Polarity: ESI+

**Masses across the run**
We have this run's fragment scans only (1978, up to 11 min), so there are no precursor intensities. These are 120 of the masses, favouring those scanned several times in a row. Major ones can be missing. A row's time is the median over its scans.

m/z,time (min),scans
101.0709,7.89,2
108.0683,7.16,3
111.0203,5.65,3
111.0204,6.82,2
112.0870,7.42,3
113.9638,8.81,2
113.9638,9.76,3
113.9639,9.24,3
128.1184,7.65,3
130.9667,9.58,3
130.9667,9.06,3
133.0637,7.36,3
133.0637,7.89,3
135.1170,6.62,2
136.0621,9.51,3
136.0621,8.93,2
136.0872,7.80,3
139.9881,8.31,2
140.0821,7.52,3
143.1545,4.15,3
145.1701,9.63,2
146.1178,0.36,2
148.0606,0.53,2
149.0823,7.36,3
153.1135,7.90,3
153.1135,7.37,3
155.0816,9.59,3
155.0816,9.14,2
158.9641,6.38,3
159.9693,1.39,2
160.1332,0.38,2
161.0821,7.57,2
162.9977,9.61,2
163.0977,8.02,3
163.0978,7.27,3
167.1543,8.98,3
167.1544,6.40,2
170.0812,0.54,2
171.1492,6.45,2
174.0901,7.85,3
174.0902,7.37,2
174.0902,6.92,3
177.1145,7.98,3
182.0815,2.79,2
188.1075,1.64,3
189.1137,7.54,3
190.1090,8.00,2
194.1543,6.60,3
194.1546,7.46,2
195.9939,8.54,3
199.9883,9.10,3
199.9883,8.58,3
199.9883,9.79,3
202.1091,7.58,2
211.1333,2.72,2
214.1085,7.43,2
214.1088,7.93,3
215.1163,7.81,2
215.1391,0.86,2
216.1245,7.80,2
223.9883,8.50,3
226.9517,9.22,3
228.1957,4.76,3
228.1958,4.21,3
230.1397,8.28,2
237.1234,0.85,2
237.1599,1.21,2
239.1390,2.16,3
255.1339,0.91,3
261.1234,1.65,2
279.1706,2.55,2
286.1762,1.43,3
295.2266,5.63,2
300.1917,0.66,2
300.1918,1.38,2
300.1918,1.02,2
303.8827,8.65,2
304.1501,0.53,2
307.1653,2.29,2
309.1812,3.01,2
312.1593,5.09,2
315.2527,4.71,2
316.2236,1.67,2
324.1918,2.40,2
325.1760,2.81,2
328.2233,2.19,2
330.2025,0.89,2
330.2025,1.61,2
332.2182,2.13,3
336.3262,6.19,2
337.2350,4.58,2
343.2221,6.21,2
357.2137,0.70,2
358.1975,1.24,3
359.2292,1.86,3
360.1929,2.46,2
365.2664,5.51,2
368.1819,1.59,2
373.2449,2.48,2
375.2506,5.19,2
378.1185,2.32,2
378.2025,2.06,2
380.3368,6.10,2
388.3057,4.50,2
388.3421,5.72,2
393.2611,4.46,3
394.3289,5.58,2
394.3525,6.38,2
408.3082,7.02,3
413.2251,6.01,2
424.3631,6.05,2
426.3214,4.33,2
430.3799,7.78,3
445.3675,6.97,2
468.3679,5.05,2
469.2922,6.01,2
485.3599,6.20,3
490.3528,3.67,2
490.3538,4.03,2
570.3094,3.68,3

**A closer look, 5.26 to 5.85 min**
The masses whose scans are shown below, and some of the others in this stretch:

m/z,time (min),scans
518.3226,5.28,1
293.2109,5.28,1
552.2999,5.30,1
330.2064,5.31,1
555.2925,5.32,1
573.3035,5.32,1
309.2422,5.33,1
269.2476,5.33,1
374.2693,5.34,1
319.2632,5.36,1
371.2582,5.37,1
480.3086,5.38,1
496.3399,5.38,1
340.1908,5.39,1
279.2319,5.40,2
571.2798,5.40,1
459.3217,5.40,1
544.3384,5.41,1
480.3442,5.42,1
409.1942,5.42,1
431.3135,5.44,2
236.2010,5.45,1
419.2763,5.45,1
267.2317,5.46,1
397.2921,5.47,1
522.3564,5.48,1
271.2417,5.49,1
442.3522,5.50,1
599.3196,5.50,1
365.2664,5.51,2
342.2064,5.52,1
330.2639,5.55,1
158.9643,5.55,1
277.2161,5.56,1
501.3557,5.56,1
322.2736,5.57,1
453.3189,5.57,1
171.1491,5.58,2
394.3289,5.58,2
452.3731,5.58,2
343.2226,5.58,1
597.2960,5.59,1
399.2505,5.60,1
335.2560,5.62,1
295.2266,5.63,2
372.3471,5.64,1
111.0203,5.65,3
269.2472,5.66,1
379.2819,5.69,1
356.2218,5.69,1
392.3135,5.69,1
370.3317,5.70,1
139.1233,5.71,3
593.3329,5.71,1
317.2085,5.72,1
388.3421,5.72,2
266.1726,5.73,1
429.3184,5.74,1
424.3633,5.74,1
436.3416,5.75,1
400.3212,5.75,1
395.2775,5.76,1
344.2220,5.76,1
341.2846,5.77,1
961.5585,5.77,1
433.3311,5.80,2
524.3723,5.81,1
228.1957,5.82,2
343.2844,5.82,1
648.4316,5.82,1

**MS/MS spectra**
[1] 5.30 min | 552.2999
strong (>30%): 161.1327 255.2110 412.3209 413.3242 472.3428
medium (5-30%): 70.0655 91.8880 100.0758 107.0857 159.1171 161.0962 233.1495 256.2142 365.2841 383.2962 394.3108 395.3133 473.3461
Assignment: C29H46NO7S+; most likely C29H45NO7S as [M+H]+. No structure assigned. (p = 0.72).
Peak formulas, by exact mass: 70.0655 C4H8N+ | 100.0758 C5H10NO+ | 107.0857 C8H11+ | 159.1171 C12H15+ | 161.0962 C11H13O+ | 161.1327 C12H17+ | 255.2110 C19H27+ | 365.2841 C26H37O+ | 383.2962 C26H39O2+ | 394.3108 C27H40NO+ | 412.3209 C27H42NO2+ | 472.3428 C29H46NO4+ loss of SO3

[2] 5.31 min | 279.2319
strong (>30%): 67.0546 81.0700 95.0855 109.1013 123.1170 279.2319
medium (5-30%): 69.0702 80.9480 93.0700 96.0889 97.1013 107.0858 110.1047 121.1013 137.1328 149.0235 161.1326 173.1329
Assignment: Composition C18H31O2+; not identified further. (p = 1.00). Likely class: Fatty Acyls.
Peak formulas, by exact mass: 67.0546 C5H7+ | 69.0702 C5H9+ | 81.0700 C6H9+ | 93.0700 C7H9+ | 95.0855 C7H11+ | 97.1013 C7H13+ | 107.0858 C8H11+ | 109.1013 C8H13+ | 121.1013 C9H13+ | 123.1170 C9H15+ | 137.1328 C10H17+ | 161.1326 C12H17+ | 279.2319 C18H31O2+ (precursor)

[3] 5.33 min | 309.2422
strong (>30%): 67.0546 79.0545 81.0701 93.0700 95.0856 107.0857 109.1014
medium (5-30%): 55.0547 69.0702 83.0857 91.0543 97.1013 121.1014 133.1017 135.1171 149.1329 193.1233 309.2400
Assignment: Composition C19H33O3+; not identified further. (p = 1.00).
Peak formulas, by exact mass: 55.0547 C4H7+ | 67.0546 C5H7+ | 69.0702 C5H9+ | 79.0545 C6H7+ | 81.0701 C6H9+ | 83.0857 C6H11+ | 91.0543 C7H7+ | 93.0700 C7H9+ | 95.0856 C7H11+ | 97.1013 C7H13+ | 107.0857 C8H11+ | 109.1014 C8H13+ | 121.1014 C9H13+ | 133.1017 C10H13+ | 135.1171 C10H15+ | 149.1329 C11H17+ | 193.1233 C12H17O2+ | 309.2400 C19H33O3+ (precursor)

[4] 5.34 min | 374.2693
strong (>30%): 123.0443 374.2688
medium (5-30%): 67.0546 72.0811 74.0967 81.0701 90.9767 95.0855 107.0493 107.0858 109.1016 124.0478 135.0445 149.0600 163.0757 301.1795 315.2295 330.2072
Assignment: C23H36NO3+; most likely C23H35NO3 as [M+H]+. No structure assigned. (p = 0.93). Likely class: Phenols.
Peak formulas, by exact mass: 67.0546 C5H7+ | 72.0811 C4H10N+ | 74.0967 C4H12N+ | 81.0701 C6H9+ | 95.0855 C7H11+ | 107.0493 C7H7O+ | 107.0858 C8H11+ | 109.1016 C8H13+ | 123.0443 C7H7O2+ | 135.0445 C8H7O2+ | 149.0600 C9H9O2+ | 163.0757 C10H11O2+ | 301.1795 C19H25O3+ loss of C4H11N | 330.2072 C20H28NO3+ loss of C3H8 | 374.2688 C23H36NO3+ (precursor)
Candidates for C23H35NO3 [M+H]+, with the chance of each: CC(C)CNC(=O)C=CC=CCCCCCCCCc1ccc(O)c(O)c1 (in silico): 0.20 | not listed: 0.80

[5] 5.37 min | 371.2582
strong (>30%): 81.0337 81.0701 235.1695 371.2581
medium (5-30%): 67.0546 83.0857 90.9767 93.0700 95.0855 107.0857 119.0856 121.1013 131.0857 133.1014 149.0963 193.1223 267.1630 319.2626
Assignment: Composition C24H35O3+; not identified further. (p = 0.98).
Peak formulas, by exact mass: 67.0546 C5H7+ | 81.0337 C5H5O+ | 81.0701 C6H9+ | 83.0857 C6H11+ | 93.0700 C7H9+ | 95.0855 C7H11+ | 107.0857 C8H11+ | 119.0856 C9H11+ | 121.1013 C9H13+ | 131.0857 C10H11+ | 133.1014 C10H13+ | 149.0963 C10H13O+ | 193.1223 C12H17O2+ | 235.1695 C15H23O2+ | 371.2581 C24H35O3+ (precursor)

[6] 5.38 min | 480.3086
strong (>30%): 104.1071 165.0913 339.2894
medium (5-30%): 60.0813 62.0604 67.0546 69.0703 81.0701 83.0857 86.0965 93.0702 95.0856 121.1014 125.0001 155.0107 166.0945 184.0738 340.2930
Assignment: Composition C23H47NO7P+; not identified further. (p = 0.99).
Peak formulas, by exact mass: 60.0813 C3H10N+ | 62.0604 C2H8NO+ | 67.0546 C5H7+ | 69.0703 C5H9+ | 81.0701 C6H9+ | 83.0857 C6H11+ | 86.0965 C5H12N+ | 93.0702 C7H9+ | 95.0856 C7H11+ | 104.1071 C5H14NO+ | 121.1014 C9H13+ | 125.0001 C2H6O4P+ | 155.0107 C3H8O5P+ | 165.0913 C10H13O2+ | 184.0738 C5H15NO4P+ | 339.2894 C21H39O3+

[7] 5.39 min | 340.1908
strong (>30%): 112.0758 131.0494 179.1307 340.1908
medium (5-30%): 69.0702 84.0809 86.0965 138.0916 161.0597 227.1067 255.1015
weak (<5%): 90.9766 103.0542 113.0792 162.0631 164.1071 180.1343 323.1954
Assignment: Composition C21H26NO3+; not identified further. (p = 0.99). Likely class: Benzodioxoles.
Peak formulas, by exact mass: 69.0702 C5H9+ | 84.0809 C5H10N+ | 86.0965 C5H12N+ | 103.0542 C8H7+ | 112.0758 C6H10NO+ | 131.0494 C9H7O+ | 138.0916 C8H12NO+ | 161.0597 C10H9O2+ | 164.1071 C10H14NO+ | 179.1307 C11H17NO+• | 227.1067 C15H15O2+ | 255.1015 C16H15O3+ loss of C5H11N | 340.1908 C21H26NO3+ (precursor)

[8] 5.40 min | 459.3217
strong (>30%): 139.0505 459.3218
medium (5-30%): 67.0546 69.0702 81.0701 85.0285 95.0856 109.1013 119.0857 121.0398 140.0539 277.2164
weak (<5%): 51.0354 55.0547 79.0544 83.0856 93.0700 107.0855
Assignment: Best ion formula, uncertain: C27H43N2O4+. (p = 0.58).
Peak formulas, by exact mass: 55.0547 C4H7+ | 67.0546 C5H7+ | 69.0702 C5H9+ | 79.0544 C6H7+ | 81.0701 C6H9+ | 83.0856 C6H11+ | 85.0285 C4H5O2+ | 93.0700 C7H9+ | 95.0856 C7H11+ | 109.1013 C8H13+ | 119.0857 C9H11+ | 121.0398 C6H5N2O+ | 139.0505 C6H7N2O2+ | 277.2164 C18H29O2+ | 459.3218 C27H43N2O4+ (precursor)

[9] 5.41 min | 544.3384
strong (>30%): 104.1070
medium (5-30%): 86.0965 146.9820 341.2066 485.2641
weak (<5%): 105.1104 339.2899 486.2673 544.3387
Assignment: [M+Na]+ of LPC 18:1, C26H52NO7P; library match, given at the level the spectrum supports.
Peak formulas, by exact mass: 86.0965 C5H12N+ | 104.1070 C5H14NO+ | 146.9820 C2H5NaO4P+ | 339.2899 C21H39O3+ | 485.2641 C23H43NaO7P+ loss of C3H9N | 544.3387 C26H52NNaO7P+ (precursor)

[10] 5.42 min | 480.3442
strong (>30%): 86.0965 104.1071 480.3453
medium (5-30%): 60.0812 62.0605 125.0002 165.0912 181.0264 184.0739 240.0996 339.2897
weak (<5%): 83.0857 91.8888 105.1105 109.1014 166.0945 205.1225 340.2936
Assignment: C24H51NO6P+; most likely C24H50NO6P as [M+H]+. No structure assigned. (p = 0.92). Likely class: Glycerophospholipids.
Peak formulas, by exact mass: 60.0812 C3H10N+ | 62.0605 C2H8NO+ | 86.0965 C5H12N+ | 104.1071 C5H14NO+ | 125.0002 C2H6O4P+ | 165.0912 C10H13O2+ | 181.0264 C5H10O5P+ | 184.0739 C5H15NO4P+ | 240.0996 C8H19NO5P+ | 339.2897 C21H39O3+ | 480.3453 C24H51NO6P+ (precursor)

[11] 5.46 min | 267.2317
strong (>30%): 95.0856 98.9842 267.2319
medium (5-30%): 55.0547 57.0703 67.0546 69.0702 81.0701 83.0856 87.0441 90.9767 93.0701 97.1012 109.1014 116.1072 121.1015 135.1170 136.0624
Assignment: Composition C17H31O2+; not identified further. (p = 1.00).
Peak formulas, by exact mass: 55.0547 C4H7+ | 57.0703 C4H9+ | 67.0546 C5H7+ | 69.0702 C5H9+ | 81.0701 C6H9+ | 83.0856 C6H11+ | 87.0441 C4H7O2+ | 93.0701 C7H9+ | 95.0856 C7H11+ | 97.1012 C7H13+ | 109.1014 C8H13+ | 121.1015 C9H13+ | 135.1170 C10H15+ | 267.2319 C17H31O2+ (precursor)
Candidates for C17H30O2 [M+H]+, with the chance of each: Hydroprene, CCOC(=O)C=C(C)C=CCC(C)CCCC(C)C: 0.19 | not listed: 0.81

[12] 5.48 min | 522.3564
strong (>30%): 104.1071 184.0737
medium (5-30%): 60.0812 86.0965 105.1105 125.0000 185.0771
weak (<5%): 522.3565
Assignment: Elutes with scan 9, and the two masses fit one molecule, C26H52NO7P, as [M+Na]+ there and [M+H]+ here. LPC 18:1, C26H52NO7P, [M+H]+; lysophosphatidylcholine by its class-specific fragments.
Peak formulas, by exact mass: 60.0812 C3H10N+ | 86.0965 C5H12N+ | 104.1071 C5H14NO+ | 125.0000 C2H6O4P+ | 184.0737 C5H15NO4P+ | 522.3565 C26H53NO7P+ (precursor)

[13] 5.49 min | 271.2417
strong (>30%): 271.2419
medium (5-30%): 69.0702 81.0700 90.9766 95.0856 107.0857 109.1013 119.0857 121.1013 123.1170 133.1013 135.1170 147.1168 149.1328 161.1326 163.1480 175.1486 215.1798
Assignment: Composition C20H31+; not identified further. (p = 1.00).
Peak formulas, by exact mass: 69.0702 C5H9+ | 81.0700 C6H9+ | 95.0856 C7H11+ | 107.0857 C8H11+ | 109.1013 C8H13+ | 119.0857 C9H11+ | 121.1013 C9H13+ | 123.1170 C9H15+ | 133.1013 C10H13+ | 135.1170 C10H15+ | 147.1168 C11H15+ | 149.1328 C11H17+ | 161.1326 C12H17+ | 163.1480 C12H19+ | 175.1486 C13H19+ loss of C7H12 | 215.1798 C16H23+ loss of C4H8 | 271.2419 C20H31+ (precursor)

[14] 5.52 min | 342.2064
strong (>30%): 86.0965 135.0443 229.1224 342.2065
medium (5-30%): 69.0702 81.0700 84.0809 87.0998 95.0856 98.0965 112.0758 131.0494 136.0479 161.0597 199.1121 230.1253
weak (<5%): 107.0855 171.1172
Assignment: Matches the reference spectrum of Pipernonaline. Formula C21H27NO3, ion [M+H]+, structure O=C(C=CCCCCC=Cc1ccc2c(c1)OCO2)N1CCCCC1. Stereochemistry is not determined. Class: Benzodioxoles.
Peak formulas, by exact mass: 69.0702 C5H9+ | 81.0700 C6H9+ | 84.0809 C5H10N+ tetrahydropyridinium (piperidine type) | 86.0965 C5H12N+ | 98.0965 C6H12N+ | 107.0855 C8H11+ | 112.0758 C6H10NO+ | 131.0494 C9H7O+ | 135.0443 C8H7O2+ | 161.0597 C10H9O2+ | 171.1172 C13H15+ | 199.1121 C14H15O+ | 229.1224 C15H17O2+ | 342.2065 C21H28NO3+ (precursor)

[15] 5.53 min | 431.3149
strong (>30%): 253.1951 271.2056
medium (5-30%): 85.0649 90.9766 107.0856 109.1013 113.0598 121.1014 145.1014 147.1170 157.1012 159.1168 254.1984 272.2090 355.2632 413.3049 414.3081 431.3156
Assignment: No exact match. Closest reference: diosgenin, CC1CCC2(OC1)OC1CC3C4CC=C5CC(O)CCC5(C)C4CCC3(C)C1C2C ([M+H]+ 415.3207), shifted by +15.9949 (+O). Likely C27H42O4, observed as [M+H]+. The scaffold is a hypothesis.
Peak formulas, by exact mass: 107.0856 C8H11+ | 109.1013 C8H13+ | 121.1014 C9H13+ | 145.1014 C11H13+ | 147.1170 C11H15+ | 157.1012 C12H13+ | 159.1168 C12H15+ | 253.1951 C19H25+ | 271.2056 C19H27O+ | 431.3156 C27H43O4+ (precursor)

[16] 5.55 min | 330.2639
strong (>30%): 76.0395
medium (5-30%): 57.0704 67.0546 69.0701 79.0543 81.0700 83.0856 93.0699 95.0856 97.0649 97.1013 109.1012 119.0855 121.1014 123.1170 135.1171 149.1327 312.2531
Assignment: Putatively 3-hydroxyhexadecanoyl glycine (C18H35NO4, [M+H]+): CCCCCCCCCCCCCC(O)CC(=O)NCC(=O)O Chain isomers are possible. Compound class: Organic acids and derivatives / Carboxylic acids and derivatives.
Peak formulas, by exact mass: 57.0704 C4H9+ | 67.0546 C5H7+ | 69.0701 C5H9+ | 76.0395 C2H6NO2+ | 79.0543 C6H7+ | 81.0700 C6H9+ | 83.0856 C6H11+ | 93.0699 C7H9+ | 95.0856 C7H11+ | 97.0649 C6H9O+ | 97.1013 C7H13+ | 109.1012 C8H13+ | 121.1014 C9H13+ | 123.1170 C9H15+ | 135.1171 C10H15+ | 149.1327 C11H17+ | 312.2531 C18H34NO3+ loss of H2O

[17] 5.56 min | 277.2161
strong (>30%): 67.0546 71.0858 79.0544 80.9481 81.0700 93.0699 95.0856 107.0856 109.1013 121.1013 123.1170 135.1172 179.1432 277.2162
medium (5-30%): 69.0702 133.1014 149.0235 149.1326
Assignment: Composition C18H29O2+; not identified further. (p = 1.00).
Peak formulas, by exact mass: 67.0546 C5H7+ | 69.0702 C5H9+ | 71.0858 C5H11+ | 79.0544 C6H7+ | 81.0700 C6H9+ | 93.0699 C7H9+ | 95.0856 C7H11+ | 107.0856 C8H11+ | 109.1013 C8H13+ | 121.1013 C9H13+ | 123.1170 C9H15+ | 133.1014 C10H13+ | 135.1172 C10H15+ | 149.1326 C11H17+ | 179.1432 C12H19O+ loss of C6H10O | 277.2162 C18H29O2+ (precursor)

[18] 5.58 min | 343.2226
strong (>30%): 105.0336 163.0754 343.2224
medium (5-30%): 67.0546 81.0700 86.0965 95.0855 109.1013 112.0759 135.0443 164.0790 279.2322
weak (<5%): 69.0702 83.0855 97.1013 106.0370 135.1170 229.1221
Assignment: Level 4: C17H30N2O5 | [M+H]+.
Peak formulas, by exact mass: 67.0546 C5H7+ | 69.0702 C5H9+ | 81.0700 C6H9+ | 83.0855 C6H11+ | 86.0965 C5H12N+ | 95.0855 C7H11+ | 97.1013 C7H13+ | 105.0336 C7H5O+ | 109.1013 C8H13+ | 112.0759 C6H10NO+ | 135.0443 C8H7O2+ | 135.1170 C10H15+ | 163.0754 C10H11O2+ | 229.1221 C15H17O2+ | 343.2224 C17H31N2O5+ (precursor)

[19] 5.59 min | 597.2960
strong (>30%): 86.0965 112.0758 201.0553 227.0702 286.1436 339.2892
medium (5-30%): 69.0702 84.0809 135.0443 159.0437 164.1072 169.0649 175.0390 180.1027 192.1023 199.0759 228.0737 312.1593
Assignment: C36H41N2O6+; most likely C36H40N2O6 as [M+H]+. No structure assigned. (p = 0.97). Likely class: Benzodioxoles.
Peak formulas, by exact mass: 69.0702 C5H9+ | 84.0809 C5H10N+ | 86.0965 C5H12N+ | 112.0758 C6H10NO+ | 135.0443 C8H7O2+ | 159.0437 C10H7O2+ | 164.1072 C10H14NO+ | 169.0649 C12H9O+ | 175.0390 C10H7O3+ | 180.1027 C10H14NO2+ | 192.1023 C11H14NO2+ | 199.0759 C13H11O2+ | 201.0553 C12H9O3+ | 227.0702 C14H11O3+ | 286.1436 C17H20NO3+ | 312.1593 C19H22NO3+

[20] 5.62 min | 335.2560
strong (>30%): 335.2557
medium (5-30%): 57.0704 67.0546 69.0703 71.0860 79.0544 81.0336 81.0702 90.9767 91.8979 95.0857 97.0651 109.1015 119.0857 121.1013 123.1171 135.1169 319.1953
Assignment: C19H36NaO3+; most likely C19H36O3 as [M+Na]+. No structure assigned. Another ion of the same compound would help confirm this. (p = 0.70).
Peak formulas, by exact mass: 57.0704 C4H9+ | 67.0546 C5H7+ | 69.0703 C5H9+ | 71.0860 C5H11+ | 79.0544 C6H7+ | 81.0336 C5H5O+ | 81.0702 C6H9+ | 95.0857 C7H11+ | 97.0651 C6H9O+ | 109.1015 C8H13+ | 119.0857 C9H11+ | 121.1013 C9H13+ | 123.1171 C9H15+ | 135.1169 C10H15+ | 335.2557 C19H36NaO3+ (precursor)

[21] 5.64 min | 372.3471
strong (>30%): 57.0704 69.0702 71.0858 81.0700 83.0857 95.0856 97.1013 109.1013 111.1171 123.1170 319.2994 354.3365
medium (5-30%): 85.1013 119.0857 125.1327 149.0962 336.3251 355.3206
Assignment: Composition C22H46NO3+; not identified further. (p = 0.99).
Peak formulas, by exact mass: 57.0704 C4H9+ | 69.0702 C5H9+ | 71.0858 C5H11+ | 81.0700 C6H9+ | 83.0857 C6H11+ | 85.1013 C6H13+ | 95.0856 C7H11+ | 97.1013 C7H13+ | 109.1013 C8H13+ | 111.1171 C8H15+ | 119.0857 C9H11+ | 123.1170 C9H15+ | 125.1327 C9H17+ | 149.0962 C10H13O+ | 319.2994 C22H39O+ loss of 2 H2O + NH3 | 336.3251 C22H42NO+ loss of 2 H2O | 354.3365 C22H44NO2+ loss of H2O | 355.3206 C22H43O3+ loss of NH3

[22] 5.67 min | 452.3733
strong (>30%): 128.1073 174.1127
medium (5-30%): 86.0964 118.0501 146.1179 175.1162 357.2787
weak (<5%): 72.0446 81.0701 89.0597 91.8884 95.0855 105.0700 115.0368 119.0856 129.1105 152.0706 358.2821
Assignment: Best ion formula, uncertain: C27H50NO4+. A better scan would help confirm this. (p = 0.81).
Peak formulas, by exact mass: 174.1127 C8H16NO3+ | 357.2787 C24H37O2+

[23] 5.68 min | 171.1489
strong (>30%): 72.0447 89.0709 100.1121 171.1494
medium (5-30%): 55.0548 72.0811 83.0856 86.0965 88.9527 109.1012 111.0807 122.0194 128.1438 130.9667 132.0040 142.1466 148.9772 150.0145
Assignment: C9H19N2O+; most likely C9H18N2O as [M+H]+. No structure assigned. (p = 0.83).
Peak formulas, by exact mass: 55.0548 C4H7+ | 72.0447 C3H6NO+ loss of C6H13N | 72.0811 C4H10N+ loss of C5H9NO | 83.0856 C6H11+ loss of C3H8N2O | 86.0965 C5H12N+ loss of C4H7NO | 89.0709 C3H9N2O+ loss of C6H10 | 100.1121 C6H14N+ loss of C3H5NO | 109.1012 C8H13+ loss of CH6N2O | 111.0807 C7H11O+ loss of C2H8N2 | 128.1438 C8H18N+ loss of HNCO | 171.1494 C9H19N2O+ (precursor)

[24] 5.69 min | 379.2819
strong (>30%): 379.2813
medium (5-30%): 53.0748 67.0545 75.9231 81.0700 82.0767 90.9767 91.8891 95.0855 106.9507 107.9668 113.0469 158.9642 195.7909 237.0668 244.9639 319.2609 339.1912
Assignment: Best ion formula, uncertain: C21H40NaO4+. Another ion of the same compound would help confirm this.

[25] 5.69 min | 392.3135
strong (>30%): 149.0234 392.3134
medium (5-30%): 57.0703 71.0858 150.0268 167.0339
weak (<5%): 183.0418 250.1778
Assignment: Composition C22H43NNaO3+; not identified further. Another ion of the same compound would help confirm this.

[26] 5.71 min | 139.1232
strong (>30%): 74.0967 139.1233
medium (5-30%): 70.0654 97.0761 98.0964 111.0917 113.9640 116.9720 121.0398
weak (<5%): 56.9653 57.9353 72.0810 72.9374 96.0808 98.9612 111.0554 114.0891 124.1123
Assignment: Best ion formula, uncertain: C8H15N2+. A better scan would help confirm this. (p = 0.72).
Peak formulas, by exact mass: 70.0654 C4H8N+ loss of C4H7N | 72.0810 C4H10N+ loss of C4H5N | 74.0967 C4H12N+ loss of C4H3N | 96.0808 C6H10N+ loss of C2H5N | 97.0761 C5H9N2+ loss of C3H6 | 98.0964 C6H12N+ loss of C2H3N | 111.0917 C6H11N2+ loss of C2H4 | 139.1233 C8H15N2+ (precursor)

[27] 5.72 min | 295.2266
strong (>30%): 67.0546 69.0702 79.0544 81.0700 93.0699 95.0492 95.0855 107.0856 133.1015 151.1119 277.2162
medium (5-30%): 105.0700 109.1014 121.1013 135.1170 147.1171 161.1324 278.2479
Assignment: C18H31O3+; most likely C18H30O3 as [M+H]+. No structure assigned. (p = 0.98). Likely class: Fatty Acyls.
Peak formulas, by exact mass: 67.0546 C5H7+ | 69.0702 C5H9+ | 79.0544 C6H7+ | 81.0700 C6H9+ | 93.0699 C7H9+ | 95.0492 C6H7O+ | 95.0855 C7H11+ | 105.0700 C8H9+ | 107.0856 C8H11+ | 109.1014 C8H13+ | 121.1013 C9H13+ | 133.1015 C10H13+ | 135.1170 C10H15+ | 147.1171 C11H15+ | 151.1119 C10H15O+ | 161.1324 C12H17+ | 277.2162 C18H29O2+ loss of H2O

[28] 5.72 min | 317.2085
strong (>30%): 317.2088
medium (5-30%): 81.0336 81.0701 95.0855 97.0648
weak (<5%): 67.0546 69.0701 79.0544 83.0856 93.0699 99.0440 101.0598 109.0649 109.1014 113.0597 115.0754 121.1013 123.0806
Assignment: C18H30NaO3+; most likely C18H30O3 as [M+Na]+. No structure assigned. A better scan would help confirm this. (p = 0.82).
Peak formulas, by exact mass: 67.0546 C5H7+ | 69.0701 C5H9+ | 79.0544 C6H7+ | 81.0336 C5H5O+ | 81.0701 C6H9+ | 83.0856 C6H11+ | 93.0699 C7H9+ | 95.0855 C7H11+ | 97.0648 C6H9O+ | 99.0440 C5H7O2+ | 101.0598 C5H9O2+ | 109.0649 C7H9O+ | 109.1014 C8H13+ | 113.0597 C6H9O2+ | 115.0754 C6H11O2+ | 121.1013 C9H13+ | 123.0806 C8H11O+ | 317.2088 C18H30NaO3+ (precursor)

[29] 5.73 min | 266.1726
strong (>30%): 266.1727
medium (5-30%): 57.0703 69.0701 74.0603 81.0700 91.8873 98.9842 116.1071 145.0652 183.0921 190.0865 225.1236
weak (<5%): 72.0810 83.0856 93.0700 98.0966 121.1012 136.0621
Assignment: Small ions: 136.0621 C5H6N5+, 116.1071 C6H14NO+, 98.0966 C6H12N+, 83.0856 C6H11+, 81.0700 C6H9+, 74.0603 C3H8NO+, 72.0810 C4H10N+, 69.0701 C5H9+, 57.0703 C4H9+.

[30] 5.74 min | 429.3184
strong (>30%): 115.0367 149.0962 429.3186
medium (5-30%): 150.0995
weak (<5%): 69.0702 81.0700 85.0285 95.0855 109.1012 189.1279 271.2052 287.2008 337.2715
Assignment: C22H46NaO6+; most likely C22H46O6 as [M+Na]+. No structure assigned. (p = 0.73).
Peak formulas, by exact mass: 115.0367 C3H8NaO3+ | 149.0962 C10H13O+ | 337.2715 C19H38NaO3+ loss of C3H8O3 | 429.3186 C22H46NaO6+ (precursor)

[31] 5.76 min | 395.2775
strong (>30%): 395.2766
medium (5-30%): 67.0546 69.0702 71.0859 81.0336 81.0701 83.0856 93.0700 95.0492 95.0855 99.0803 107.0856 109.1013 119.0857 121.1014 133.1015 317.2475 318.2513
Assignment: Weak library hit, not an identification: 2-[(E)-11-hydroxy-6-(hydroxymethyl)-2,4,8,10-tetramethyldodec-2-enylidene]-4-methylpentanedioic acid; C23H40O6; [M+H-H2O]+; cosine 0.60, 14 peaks. Small ions: 133.1015 C10H13+, 121.1014 C9H13+, 119.0857 C9H11+, 109.1013 C8H13+, 107.0856 C8H11+, 99.0803 C6H11O+, 95.0855 C7H11+, 95.0492 C6H7O+, 93.0700 C7H9+, 83.0856 C6H11+, 81.0701 C6H9+, 81.0336 C5H5O+, 71.0859 C5H11+, 69.0702 C5H9+, 67.0546 C5H7+.

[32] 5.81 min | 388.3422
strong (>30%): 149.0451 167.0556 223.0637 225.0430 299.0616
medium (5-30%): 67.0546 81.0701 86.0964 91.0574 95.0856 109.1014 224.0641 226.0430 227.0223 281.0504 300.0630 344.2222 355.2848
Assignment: Likely siloxane background ion. (p = 0.95)

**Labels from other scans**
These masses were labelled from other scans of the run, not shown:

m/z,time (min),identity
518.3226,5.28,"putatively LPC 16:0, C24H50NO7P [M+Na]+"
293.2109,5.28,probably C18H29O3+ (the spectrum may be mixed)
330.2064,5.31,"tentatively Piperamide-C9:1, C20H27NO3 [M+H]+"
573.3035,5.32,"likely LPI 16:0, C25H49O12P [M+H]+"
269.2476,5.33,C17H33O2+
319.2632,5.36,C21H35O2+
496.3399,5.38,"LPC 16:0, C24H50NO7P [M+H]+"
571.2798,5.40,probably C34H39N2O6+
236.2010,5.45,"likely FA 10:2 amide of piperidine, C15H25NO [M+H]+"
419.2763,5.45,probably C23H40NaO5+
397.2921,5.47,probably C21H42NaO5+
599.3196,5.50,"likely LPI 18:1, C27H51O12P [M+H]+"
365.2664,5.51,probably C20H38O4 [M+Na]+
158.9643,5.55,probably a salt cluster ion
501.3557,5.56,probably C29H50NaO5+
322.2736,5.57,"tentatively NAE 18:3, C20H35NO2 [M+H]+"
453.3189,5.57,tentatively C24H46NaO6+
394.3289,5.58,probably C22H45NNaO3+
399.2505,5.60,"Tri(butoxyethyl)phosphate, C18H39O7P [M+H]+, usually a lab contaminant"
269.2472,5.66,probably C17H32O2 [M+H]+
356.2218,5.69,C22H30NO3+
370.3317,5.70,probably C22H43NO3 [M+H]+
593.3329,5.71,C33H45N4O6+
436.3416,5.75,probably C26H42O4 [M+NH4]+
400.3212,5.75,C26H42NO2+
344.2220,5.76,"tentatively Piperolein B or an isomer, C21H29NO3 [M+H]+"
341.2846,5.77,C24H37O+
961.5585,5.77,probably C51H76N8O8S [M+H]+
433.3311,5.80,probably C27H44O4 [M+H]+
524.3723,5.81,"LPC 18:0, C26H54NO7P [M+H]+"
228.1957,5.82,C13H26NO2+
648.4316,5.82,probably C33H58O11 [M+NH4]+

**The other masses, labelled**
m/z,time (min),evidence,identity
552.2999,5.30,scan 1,probably C29H45NO7S [M+H]+
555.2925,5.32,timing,probably [M+H-H2O]+ of the molecule that gives 573.3035 (likely LPI 16:0)
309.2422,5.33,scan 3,C19H33O3+
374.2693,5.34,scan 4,probably C23H35NO3 [M+H]+
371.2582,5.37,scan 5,C24H35O3+
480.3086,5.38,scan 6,C23H47NO7P+
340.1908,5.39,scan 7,C21H26NO3+
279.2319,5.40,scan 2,C18H31O2+
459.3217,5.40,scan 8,tentatively C27H43N2O4+
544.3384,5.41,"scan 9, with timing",probably [M+Na]+ of the molecule that gives 522.3564 (LPC 18:1)
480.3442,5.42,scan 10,probably C24H50NO6P [M+H]+
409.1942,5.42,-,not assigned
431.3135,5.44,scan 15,probably C27H42O4 [M+H]+
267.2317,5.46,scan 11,C17H31O2+
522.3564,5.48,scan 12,"LPC 18:1, C26H52NO7P [M+H]+"
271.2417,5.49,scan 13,C20H31+
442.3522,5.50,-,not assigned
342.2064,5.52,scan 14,"putatively Pipernonaline, C21H27NO3 [M+H]+"
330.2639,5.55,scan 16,"putatively 3-hydroxyhexadecanoyl glycine or an isomer, C18H35NO4 [M+H]+"
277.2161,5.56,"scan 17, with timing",probably [M+H-H2O]+ of the molecule that gives 295.2266 (C18H30O3)
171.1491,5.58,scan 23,probably C9H18N2O [M+H]+
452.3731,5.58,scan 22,tentatively C27H50NO4+
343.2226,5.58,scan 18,probably C17H30N2O5 [M+H]+
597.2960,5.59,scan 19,probably C36H40N2O6 [M+H]+
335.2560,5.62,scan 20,probably C19H36O3 [M+Na]+
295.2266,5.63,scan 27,probably C18H30O3 [M+H]+
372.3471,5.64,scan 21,C22H46NO3+
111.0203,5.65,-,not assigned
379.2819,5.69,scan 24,tentatively C21H40NaO4+
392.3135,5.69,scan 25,probably C22H43NNaO3+
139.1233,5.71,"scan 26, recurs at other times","tentatively C8H15N2+ (perhaps background, or a peak's tail)"
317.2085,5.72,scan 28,probably C18H30O3 [M+Na]+
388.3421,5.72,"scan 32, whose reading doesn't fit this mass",not assigned
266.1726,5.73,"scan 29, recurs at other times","not assigned (perhaps background, or a peak's tail)"
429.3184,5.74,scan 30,probably C22H46O6 [M+Na]+
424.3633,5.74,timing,probably [M+NH4]+ of the molecule that gives 429.3184 (C22H46O6)
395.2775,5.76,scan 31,not assigned
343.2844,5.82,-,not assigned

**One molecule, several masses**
- At 5.32 min, 2 masses probably come from one molecule, likely LPI 16:0 (C25H49O12P): 573.3035 [M+H]+ and 555.2925 [M+H-H2O]+.
- At 5.48 min, 2 masses probably come from one molecule, LPC 18:1 (C26H52NO7P): 522.3564 [M+H]+ and 544.3384 [M+Na]+.
- At 5.63 min, 2 masses probably come from one molecule, C18H30O3: 295.2266 [M+H]+ and 277.2161 [M+H-H2O]+.
- At 5.74 min, 2 masses probably come from one molecule, C22H46O6: 429.3184 [M+Na]+ and 424.3633 [M+NH4]+.